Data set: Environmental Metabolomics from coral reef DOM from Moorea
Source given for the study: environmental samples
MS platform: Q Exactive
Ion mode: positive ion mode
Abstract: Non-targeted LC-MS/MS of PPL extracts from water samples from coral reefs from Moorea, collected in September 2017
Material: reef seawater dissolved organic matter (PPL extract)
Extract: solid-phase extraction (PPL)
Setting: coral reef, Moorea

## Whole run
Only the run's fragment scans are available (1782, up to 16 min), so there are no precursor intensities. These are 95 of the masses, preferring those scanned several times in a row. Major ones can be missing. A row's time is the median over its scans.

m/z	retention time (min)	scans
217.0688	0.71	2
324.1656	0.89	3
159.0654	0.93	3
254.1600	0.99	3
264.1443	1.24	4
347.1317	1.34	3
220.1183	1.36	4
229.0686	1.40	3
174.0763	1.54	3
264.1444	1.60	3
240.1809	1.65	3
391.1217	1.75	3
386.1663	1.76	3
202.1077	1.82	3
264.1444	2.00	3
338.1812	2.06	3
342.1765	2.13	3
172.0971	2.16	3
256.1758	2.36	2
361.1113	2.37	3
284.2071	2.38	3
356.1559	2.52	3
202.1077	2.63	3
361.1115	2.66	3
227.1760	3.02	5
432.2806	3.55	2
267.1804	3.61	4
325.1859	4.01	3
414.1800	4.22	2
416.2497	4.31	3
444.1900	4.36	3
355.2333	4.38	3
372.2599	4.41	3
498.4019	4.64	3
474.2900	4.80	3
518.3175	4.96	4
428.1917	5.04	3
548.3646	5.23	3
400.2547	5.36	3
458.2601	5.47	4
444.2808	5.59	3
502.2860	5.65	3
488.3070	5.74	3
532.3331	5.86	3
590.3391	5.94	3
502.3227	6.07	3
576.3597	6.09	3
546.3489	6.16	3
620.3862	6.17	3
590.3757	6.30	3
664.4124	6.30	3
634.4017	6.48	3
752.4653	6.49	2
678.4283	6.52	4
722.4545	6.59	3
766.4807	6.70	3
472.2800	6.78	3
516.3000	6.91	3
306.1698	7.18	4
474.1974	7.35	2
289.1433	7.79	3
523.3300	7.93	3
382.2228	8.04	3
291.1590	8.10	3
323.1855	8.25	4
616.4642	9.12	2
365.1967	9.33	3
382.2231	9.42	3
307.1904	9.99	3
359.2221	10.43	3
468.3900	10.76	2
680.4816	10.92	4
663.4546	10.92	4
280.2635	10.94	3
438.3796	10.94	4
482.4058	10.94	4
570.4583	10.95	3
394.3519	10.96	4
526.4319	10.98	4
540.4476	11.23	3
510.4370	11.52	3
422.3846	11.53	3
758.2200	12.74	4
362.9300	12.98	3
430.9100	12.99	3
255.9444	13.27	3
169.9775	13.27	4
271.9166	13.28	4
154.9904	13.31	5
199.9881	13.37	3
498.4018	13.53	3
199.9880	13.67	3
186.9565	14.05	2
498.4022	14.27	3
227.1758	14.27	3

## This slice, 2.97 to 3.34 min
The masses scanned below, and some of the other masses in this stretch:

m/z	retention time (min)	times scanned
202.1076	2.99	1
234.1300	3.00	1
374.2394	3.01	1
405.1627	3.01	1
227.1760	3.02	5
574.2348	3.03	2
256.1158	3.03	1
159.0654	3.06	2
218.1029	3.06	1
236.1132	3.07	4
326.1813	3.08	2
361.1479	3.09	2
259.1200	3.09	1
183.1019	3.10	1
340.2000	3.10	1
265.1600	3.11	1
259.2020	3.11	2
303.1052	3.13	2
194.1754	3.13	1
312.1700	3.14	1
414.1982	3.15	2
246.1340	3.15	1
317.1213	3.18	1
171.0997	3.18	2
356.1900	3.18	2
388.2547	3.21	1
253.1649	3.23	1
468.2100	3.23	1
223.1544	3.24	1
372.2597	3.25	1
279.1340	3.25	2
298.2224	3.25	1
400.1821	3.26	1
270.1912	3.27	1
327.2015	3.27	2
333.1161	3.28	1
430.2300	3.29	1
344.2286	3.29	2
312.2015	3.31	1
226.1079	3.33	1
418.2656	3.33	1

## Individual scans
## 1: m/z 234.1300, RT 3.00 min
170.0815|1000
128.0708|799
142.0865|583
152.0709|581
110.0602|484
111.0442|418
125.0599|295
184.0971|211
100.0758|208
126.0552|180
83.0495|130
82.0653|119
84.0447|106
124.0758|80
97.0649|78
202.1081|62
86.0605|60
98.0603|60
Low-mass fragments fit 82.0653 C5H8N+.

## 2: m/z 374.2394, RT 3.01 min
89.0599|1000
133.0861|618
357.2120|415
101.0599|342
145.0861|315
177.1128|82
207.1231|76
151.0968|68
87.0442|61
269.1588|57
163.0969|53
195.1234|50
Tentatively 1,3-bis[2-[2-(2-hydroxyethoxy)ethoxy]ethoxy]propan-2-ol, OCCOCCOCCOCC(O)COCCOCCOCCO or a related isomer (C15H32O9, [M+NH4]+). Confidence 0.50. Class: Glycerolipids.
Structure candidates for C15H32O9 [M+NH4]+, most likely first:
  1,3-bis[2-[2-(2-hydroxyethoxy)ethoxy]ethoxy]propan-2-ol, OCCOCCOCCOCC(O)COCCOCCOCCO (0.32)
  OCCOCCOCC(COCCOCCO)OCCOCCO (0.07)
  OCCOCCOCCOCCOCCOCCOCC(O)CO (0.04)
  other (0.57)
Peaks:
  m/z 87.0442 C4H7O2+
  m/z 89.0599 C4H9O2+
  m/z 101.0599 C5H9O2+
  m/z 133.0861 C6H13O3+
  m/z 145.0861 C7H13O3+
  m/z 151.0968 C6H15O4+
  m/z 163.0969 C7H15O4+
  m/z 177.1128 C8H17O4+
  m/z 195.1234 C8H19O5+ (C7H17NO4 lost)
  m/z 357.2120 C15H33O9+ (NH3 lost)

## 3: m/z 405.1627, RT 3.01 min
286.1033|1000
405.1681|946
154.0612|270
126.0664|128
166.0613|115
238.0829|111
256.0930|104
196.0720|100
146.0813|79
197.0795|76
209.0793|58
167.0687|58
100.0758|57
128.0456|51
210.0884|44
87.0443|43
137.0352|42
Low-mass fragments fit 154.0612 C6H8N3O2+, 146.0813 C6H12NO3+, 126.0664 C5H8N3O+, 100.0758 C5H10NO+.

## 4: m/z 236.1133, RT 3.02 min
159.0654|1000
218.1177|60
[M+NH4]+ of C9H14O6, probably triacetin, CC(=O)OCC(COC(C)=O)OC(C)=O. Confidence 0.81.
Structure candidates for C9H14O6 [M+NH4]+, most likely first:
  triacetin, CC(=O)OCC(COC(C)=O)OC(C)=O (0.81)
  1,1-diacetyloxypropan-2-yl acetate, CC(=O)OC(C)C(OC(C)=O)OC(C)=O (0.04)
  other (0.15)
Peaks:
  m/z 159.0654 C7H11O4+ (C2H7NO2 lost)

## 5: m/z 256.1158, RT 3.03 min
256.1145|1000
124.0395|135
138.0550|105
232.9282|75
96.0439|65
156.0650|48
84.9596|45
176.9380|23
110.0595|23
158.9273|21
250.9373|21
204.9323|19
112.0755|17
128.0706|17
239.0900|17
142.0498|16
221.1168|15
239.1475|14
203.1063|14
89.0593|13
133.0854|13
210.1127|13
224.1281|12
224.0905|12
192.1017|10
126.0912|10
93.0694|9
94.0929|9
Tentatively Methyl pantothenate, COC(=O)CCNC(=O)C(O)C(C)(C)CO (C10H19NO5, [M+Na]+). Confidence 0.59. Class: Carboxylic acids and derivatives. This ion alone may not settle the call.
Peaks:
  m/z 89.0593 C4H9O2+ (C6H10NNaO3 lost)
  m/z 93.0694 C7H9+
  m/z 96.0439 C5H6NO+
  m/z 110.0595 C6H8NO+
  m/z 112.0755 C6H10NO+ (C4H9NaO4 lost)
  m/z 124.0395 C6H6NO2+
  m/z 126.0912 C7H12NO+ (C3H7NaO4 lost)
  m/z 128.0706 C6H10NO2+ (C4H9NaO3 lost)
  m/z 133.0854 C6H13O3+ (C4H6NNaO2 lost)
  m/z 138.0550 C7H8NO2+
  m/z 142.0498 C6H8NO3+
  m/z 156.0650 C7H10NO3+
  m/z 224.0905 C9H15NNaO4+ (CH4O lost)
  m/z 239.0900 C10H16NaO5+ (NH3 lost)
  m/z 256.1145 C10H19NNaO5+ precursor

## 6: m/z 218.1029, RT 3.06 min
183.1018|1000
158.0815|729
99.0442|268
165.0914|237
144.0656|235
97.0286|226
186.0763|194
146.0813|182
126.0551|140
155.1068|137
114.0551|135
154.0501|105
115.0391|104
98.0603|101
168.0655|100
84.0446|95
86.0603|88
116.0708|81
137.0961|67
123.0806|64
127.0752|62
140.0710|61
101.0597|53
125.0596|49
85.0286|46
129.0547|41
Ion formula C9H16NO5+; adduct and structure open. Confidence 1.00. Class: Carboxylic acids and derivatives.
Peaks:
  m/z 84.0446 C4H6NO+ (C5H10O4 lost)
  m/z 85.0286 C4H5O2+ (C5H11NO3 lost)
  m/z 86.0603 C4H8NO+ (C5H8O4 lost)
  m/z 97.0286 C5H5O2+ (C4H11NO3 lost)
  m/z 98.0603 C5H8NO+ (C4H8O4 lost)
  m/z 99.0442 C5H7O2+ (C4H9NO3 lost)
  m/z 101.0597 C5H9O2+ (C4H7NO3 lost)
  m/z 114.0551 C5H8NO2+ (C4H8O3 lost)
  m/z 115.0391 C5H7O3+ (C4H9NO2 lost)
  m/z 116.0708 C5H10NO2+ (C4H6O3 lost)
  m/z 123.0806 C8H11O+ (CH5NO4 lost)
  m/z 125.0596 C7H9O2+ (C2H7NO3 lost)
  m/z 126.0551 C6H8NO2+ (C3H8O3 lost)
  m/z 127.0752 C7H11O2+ (C2H5NO3 lost)
  m/z 129.0547 C6H9O3+ (C3H7NO2 lost)
  m/z 140.0710 C7H10NO2+ (C2H6O3 lost)
  m/z 144.0656 C6H10NO3+ (C3H6O2 lost)
  m/z 146.0813 C6H12NO3+ (C3H4O2 lost)
  m/z 154.0501 C7H8NO3+
  m/z 158.0815 C7H12NO3+ (C2H4O2 lost)
  m/z 168.0655 C8H10NO3+
  m/z 186.0763 C8H12NO4+ (CH4O lost)

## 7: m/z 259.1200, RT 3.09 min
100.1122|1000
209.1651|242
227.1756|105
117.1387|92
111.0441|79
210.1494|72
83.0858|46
Low-mass fragments fit 117.1387 C6H17N2+, 111.0441 C6H7O2+, 100.1122 C6H14N+.

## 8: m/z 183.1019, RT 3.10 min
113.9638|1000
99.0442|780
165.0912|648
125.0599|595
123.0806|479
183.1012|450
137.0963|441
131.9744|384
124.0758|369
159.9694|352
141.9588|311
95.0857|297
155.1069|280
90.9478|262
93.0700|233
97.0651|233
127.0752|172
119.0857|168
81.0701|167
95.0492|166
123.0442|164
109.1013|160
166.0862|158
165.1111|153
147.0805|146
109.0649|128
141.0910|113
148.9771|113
Ion C10H15O3+, likely [M+H]+ of C10H14O3; structure open. Confidence 0.82.
Peaks:
  m/z 81.0701 C6H9+ (C4H6O3 lost)
  m/z 93.0700 C7H9+ (C3H6O3 lost)
  m/z 95.0492 C6H7O+ (C4H8O2 lost)
  m/z 95.0857 C7H11+ (C3H4O3 lost)
  m/z 97.0651 C6H9O+ (C4H6O2 lost)
  m/z 99.0442 C5H7O2+ (C5H8O lost)
  m/z 109.0649 C7H9O+ (C3H6O2 lost)
  m/z 109.1013 C8H13+ (C2H2O3 lost)
  m/z 119.0857 C9H11+ (CH2O2 + H2O lost)
  m/z 123.0442 C7H7O2+ (C3H8O lost)
  m/z 123.0806 C8H11O+ (C2H4O2 lost)
  m/z 125.0599 C7H9O2+ (C3H6O lost)
  m/z 127.0752 C7H11O2+ (C3H4O lost)
  m/z 137.0963 C9H13O+ (CH2O2 lost)
  m/z 141.0910 C8H13O2+ (C2H2O lost)
  m/z 147.0805 C10H11O+ (2 H2O lost)
  m/z 155.1069 C9H15O2+ (CO lost)
  m/z 165.0912 C10H13O2+ (H2O lost)
  m/z 183.1012 C10H15O3+ precursor

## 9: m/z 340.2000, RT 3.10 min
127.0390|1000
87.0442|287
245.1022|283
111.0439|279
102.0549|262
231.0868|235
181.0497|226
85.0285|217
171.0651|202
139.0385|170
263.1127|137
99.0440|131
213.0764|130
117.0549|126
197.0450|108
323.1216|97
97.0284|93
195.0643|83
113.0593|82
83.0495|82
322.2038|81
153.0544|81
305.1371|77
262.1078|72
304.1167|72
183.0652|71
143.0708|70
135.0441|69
Low-mass fragments fit 127.0390 C6H7O3+, 117.0549 C5H9O3+, 111.0439 C6H7O2+, 102.0549 C4H8NO2+, 99.0440 C5H7O2+, 97.0284 C5H5O2+, 87.0442 C4H7O2+, 85.0285 C4H5O2+, 83.0495 C5H7O+.

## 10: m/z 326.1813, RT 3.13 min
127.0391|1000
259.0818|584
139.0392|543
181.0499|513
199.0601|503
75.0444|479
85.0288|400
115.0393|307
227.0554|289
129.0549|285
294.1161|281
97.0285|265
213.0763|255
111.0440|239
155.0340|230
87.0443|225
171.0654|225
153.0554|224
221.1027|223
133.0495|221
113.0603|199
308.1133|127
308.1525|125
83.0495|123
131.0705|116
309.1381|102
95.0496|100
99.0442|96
Ion C13H28NO8+, likely [M+NH4]+ of C13H24O8; structure open. This scan alone may not settle the call. Confidence 0.74.
Peaks:
  m/z 75.0444 C3H7O2+
  m/z 83.0495 C5H7O+
  m/z 85.0288 C4H5O2+
  m/z 87.0443 C4H7O2+
  m/z 95.0496 C6H7O+
  m/z 97.0285 C5H5O2+
  m/z 99.0442 C5H7O2+
  m/z 111.0440 C6H7O2+
  m/z 113.0603 C6H9O2+
  m/z 115.0393 C5H7O3+
  m/z 127.0391 C6H7O3+
  m/z 129.0549 C6H9O3+
  m/z 131.0705 C6H11O3+ (C7H17NO5 lost)
  m/z 133.0495 C5H9O4+ (C8H19NO4 lost)
  m/z 139.0392 C7H7O3+
  m/z 153.0554 C8H9O3+
  m/z 155.0340 C7H7O4+
  m/z 171.0654 C8H11O4+
  m/z 213.0763 C10H13O5+
  m/z 221.1027 C9H17O6+ (C4H11NO2 lost)

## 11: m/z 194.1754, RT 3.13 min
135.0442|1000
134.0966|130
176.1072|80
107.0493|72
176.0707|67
Unknown.

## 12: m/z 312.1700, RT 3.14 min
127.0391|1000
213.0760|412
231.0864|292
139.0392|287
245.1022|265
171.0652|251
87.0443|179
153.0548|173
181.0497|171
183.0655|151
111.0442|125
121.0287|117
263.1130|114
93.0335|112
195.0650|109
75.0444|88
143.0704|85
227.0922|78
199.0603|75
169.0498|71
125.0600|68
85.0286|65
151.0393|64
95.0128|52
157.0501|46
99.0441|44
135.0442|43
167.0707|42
Low-mass fragments fit 125.0600 C7H9O2+, 111.0442 C6H7O2+, 95.0128 C5H3O2+, 93.0335 C6H5O+, 87.0443 C4H7O2+, 85.0286 C4H5O2+, 75.0444 C3H7O2+.

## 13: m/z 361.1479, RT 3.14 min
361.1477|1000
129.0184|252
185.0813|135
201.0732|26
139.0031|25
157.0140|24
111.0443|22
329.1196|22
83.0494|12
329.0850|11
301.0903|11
Ion C14H26NaO9+, likely [M+Na]+ of C14H26O9; structure open. This ion alone may not settle the call. Confidence 0.84.
Peaks:
  m/z 83.0494 C5H7O+
  m/z 111.0443 C6H7O2+
  m/z 129.0184 C5H5O4+
  m/z 157.0140 C6H5O5+
  m/z 185.0813 C9H13O4+
  m/z 201.0732 C7H14NaO5+ (C7H12O4 lost)
  m/z 301.0903 C11H18NaO8+ (C3H8O lost)
  m/z 361.1477 C14H26NaO9+ precursor

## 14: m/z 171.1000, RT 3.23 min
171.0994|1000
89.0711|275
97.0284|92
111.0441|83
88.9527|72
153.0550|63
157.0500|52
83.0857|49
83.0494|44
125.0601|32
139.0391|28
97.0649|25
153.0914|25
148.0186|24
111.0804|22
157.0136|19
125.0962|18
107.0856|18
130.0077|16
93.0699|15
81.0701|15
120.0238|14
Low-mass fragments fit 153.0914 C9H13O2+, 125.0962 C8H13O+, 125.0601 C7H9O2+, 111.0804 C7H11O+, 111.0441 C6H7O2+, 107.0856 C8H11+, 97.0649 C6H9O+, 97.0284 C5H5O2+, 93.0699 C7H9+, 83.0857 C6H11+, 83.0494 C5H7O+, 81.0701 C6H9+.

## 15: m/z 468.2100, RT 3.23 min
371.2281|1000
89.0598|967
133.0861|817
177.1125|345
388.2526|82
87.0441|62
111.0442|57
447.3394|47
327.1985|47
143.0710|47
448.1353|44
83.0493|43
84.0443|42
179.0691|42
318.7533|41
Tentatively O=S(=O)(O)OCCOCCOCCOCCOCCOCCOCCOCCO (C16H34O12S, [M+NH4]+). Confidence 0.65. Class: Organic sulfuric acids and derivatives.
Structure candidates for C16H34O12S [M+NH4]+, most likely first:
  O=S(=O)(O)OCCOCCOCCOCCOCCOCCOCCOCCO (0.65)
  other (0.35)
Peaks:
  m/z 83.0493 C5H7O+
  m/z 87.0441 C4H7O2+
  m/z 89.0598 C4H9O2+
  m/z 111.0442 C6H7O2+
  m/z 133.0861 C6H13O3+
  m/z 143.0710 C7H11O3+
  m/z 177.1125 C8H17O4+
  m/z 371.2281 C16H35O9+ (H3NO3S lost)

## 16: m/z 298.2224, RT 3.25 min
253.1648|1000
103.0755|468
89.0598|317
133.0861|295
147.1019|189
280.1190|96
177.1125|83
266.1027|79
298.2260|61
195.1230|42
Tentative composition C13H32NO6+. Confidence 0.57.
Peaks:
  m/z 89.0598 C4H9O2+
  m/z 103.0755 C5H11O2+
  m/z 133.0861 C6H13O3+
  m/z 147.1019 C7H15O3+
  m/z 195.1230 C8H19O5+ (C5H13NO lost)
  m/z 253.1648 C11H25O6+ (C2H7N lost)
  m/z 298.2260 C13H32NO6+ precursor

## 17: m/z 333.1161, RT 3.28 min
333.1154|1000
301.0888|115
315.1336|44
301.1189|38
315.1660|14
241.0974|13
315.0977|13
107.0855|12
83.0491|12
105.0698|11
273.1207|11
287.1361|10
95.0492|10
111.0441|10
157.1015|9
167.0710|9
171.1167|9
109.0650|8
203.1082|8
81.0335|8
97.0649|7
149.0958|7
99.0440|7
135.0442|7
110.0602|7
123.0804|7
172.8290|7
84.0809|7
Mass differences fit CH4O to 301.0888. Low-mass fragments fit 171.1167 C13H15+, 167.0710 C9H11O3+, 157.1015 C12H13+, 123.0804 C8H11O+, 111.0441 C6H7O2+, 110.0602 C6H8NO+, 109.0650 C7H9O+, 107.0855 C8H11+, 105.0698 C8H9+, 99.0440 C5H7O2+, 97.0649 C6H9O+, 95.0492 C6H7O+, 84.0809 C5H10N+, 83.0491 C5H7O+, 81.0335 C5H5O+.

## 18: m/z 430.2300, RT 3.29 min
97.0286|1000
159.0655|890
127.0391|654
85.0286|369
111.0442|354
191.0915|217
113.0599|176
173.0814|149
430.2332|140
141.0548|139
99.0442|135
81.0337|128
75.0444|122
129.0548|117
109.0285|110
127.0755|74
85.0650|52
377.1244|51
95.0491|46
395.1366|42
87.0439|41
Tentative composition C17H36NO11+. Confidence 0.83.
Peaks:
  m/z 75.0444 C3H7O2+
  m/z 81.0337 C5H5O+
  m/z 85.0286 C4H5O2+
  m/z 85.0650 C5H9O+
  m/z 87.0439 C4H7O2+
  m/z 95.0491 C6H7O+
  m/z 97.0286 C5H5O2+
  m/z 99.0442 C5H7O2+
  m/z 109.0285 C6H5O2+
  m/z 111.0442 C6H7O2+
  m/z 113.0599 C6H9O2+
  m/z 127.0391 C6H7O3+
  m/z 127.0755 C7H11O2+
  m/z 129.0548 C6H9O3+
  m/z 141.0548 C7H9O3+
  m/z 159.0655 C7H11O4+
  m/z 173.0814 C8H13O4+
  m/z 191.0915 C8H15O5+
  m/z 430.2332 C17H36NO11+ precursor

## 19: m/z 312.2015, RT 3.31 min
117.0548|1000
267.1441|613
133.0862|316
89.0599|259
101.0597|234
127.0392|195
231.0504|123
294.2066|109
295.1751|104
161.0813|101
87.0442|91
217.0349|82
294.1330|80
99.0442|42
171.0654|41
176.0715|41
Ion C13H30NO7+, likely [M+NH4]+ of C13H26O7; structure open. Confidence 0.73.
Peaks:
  m/z 87.0442 C4H7O2+
  m/z 89.0599 C4H9O2+
  m/z 99.0442 C5H7O2+
  m/z 101.0597 C5H9O2+
  m/z 117.0548 C5H9O3+
  m/z 127.0392 C6H7O3+
  m/z 133.0862 C6H13O3+ (C7H17NO4 lost)
  m/z 161.0813 C7H13O4+
  m/z 171.0654 C8H11O4+
  m/z 267.1441 C11H23O7+ (C2H7N lost)
  m/z 295.1751 C13H27O7+ (NH3 lost)

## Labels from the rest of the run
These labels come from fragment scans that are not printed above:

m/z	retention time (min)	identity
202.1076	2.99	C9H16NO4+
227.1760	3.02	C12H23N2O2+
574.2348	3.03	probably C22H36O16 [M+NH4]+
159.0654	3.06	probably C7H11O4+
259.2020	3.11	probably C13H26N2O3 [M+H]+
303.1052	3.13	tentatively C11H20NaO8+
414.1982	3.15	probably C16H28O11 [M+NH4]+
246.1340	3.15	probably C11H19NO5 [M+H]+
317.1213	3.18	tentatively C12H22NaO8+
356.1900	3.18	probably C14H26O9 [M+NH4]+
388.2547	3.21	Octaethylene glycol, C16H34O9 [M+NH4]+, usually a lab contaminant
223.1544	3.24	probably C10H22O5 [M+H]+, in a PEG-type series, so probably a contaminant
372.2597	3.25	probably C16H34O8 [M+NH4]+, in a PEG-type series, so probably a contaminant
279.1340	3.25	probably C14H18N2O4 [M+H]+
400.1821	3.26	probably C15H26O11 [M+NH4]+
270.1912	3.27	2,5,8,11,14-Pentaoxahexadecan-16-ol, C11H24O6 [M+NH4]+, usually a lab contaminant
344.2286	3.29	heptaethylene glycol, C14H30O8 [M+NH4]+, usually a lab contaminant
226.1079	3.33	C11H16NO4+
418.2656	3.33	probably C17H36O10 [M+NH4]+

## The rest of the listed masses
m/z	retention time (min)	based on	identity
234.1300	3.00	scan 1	unlabelled
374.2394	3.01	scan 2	tentatively 1,3-bis[2-[2-(2-hydroxyethoxy)ethoxy]ethoxy]propan-2-ol or an isomer, C15H32O9 [M+NH4]+, usually a lab contaminant
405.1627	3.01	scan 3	unlabelled
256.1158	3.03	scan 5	tentatively Methyl pantothenate, C10H19NO5 [M+Na]+
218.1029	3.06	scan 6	C9H16NO5+
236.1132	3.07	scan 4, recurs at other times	likely triacetin, C9H14O6 [M+NH4]+ (perhaps background, or a peak's tail)
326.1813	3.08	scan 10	probably C13H24O8 [M+NH4]+
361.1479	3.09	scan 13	probably C14H26O9 [M+Na]+
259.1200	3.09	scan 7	unlabelled
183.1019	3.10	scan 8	probably C10H14O3 [M+H]+
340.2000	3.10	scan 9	unlabelled
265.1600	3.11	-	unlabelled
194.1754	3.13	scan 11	unlabelled
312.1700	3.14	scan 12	unlabelled
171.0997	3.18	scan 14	unlabelled
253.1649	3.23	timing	probably [M+H]+ of the molecule that gives 270.1912 (2,5,8,11,14-Pentaoxahexadecan-16-ol), usually a lab contaminant
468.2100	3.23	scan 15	tentatively O=S(=O)(O)OCCOCCOCCOCCOCCOCCOCCOCCO, C16H34O12S [M+NH4]+, usually a lab contaminant
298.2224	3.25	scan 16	tentatively C13H32NO6+
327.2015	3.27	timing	probably [M+H]+ of the molecule that gives 344.2286 (heptaethylene glycol), usually a lab contaminant
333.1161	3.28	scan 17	unlabelled
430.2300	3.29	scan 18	tentatively C17H36NO11+
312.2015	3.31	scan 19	probably C13H26O7 [M+NH4]+

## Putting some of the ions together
- At 3.27 min, 2 masses probably come from one molecule, 2,5,8,11,14-Pentaoxahexadecan-16-ol (C11H24O6), usually a lab contaminant: 270.1912 [M+NH4]+ and 253.1649 [M+H]+.
- At 3.29 min, 2 masses probably come from one molecule, heptaethylene glycol (C14H30O8), usually a lab contaminant: 344.2286 [M+NH4]+ and 327.2015 [M+H]+.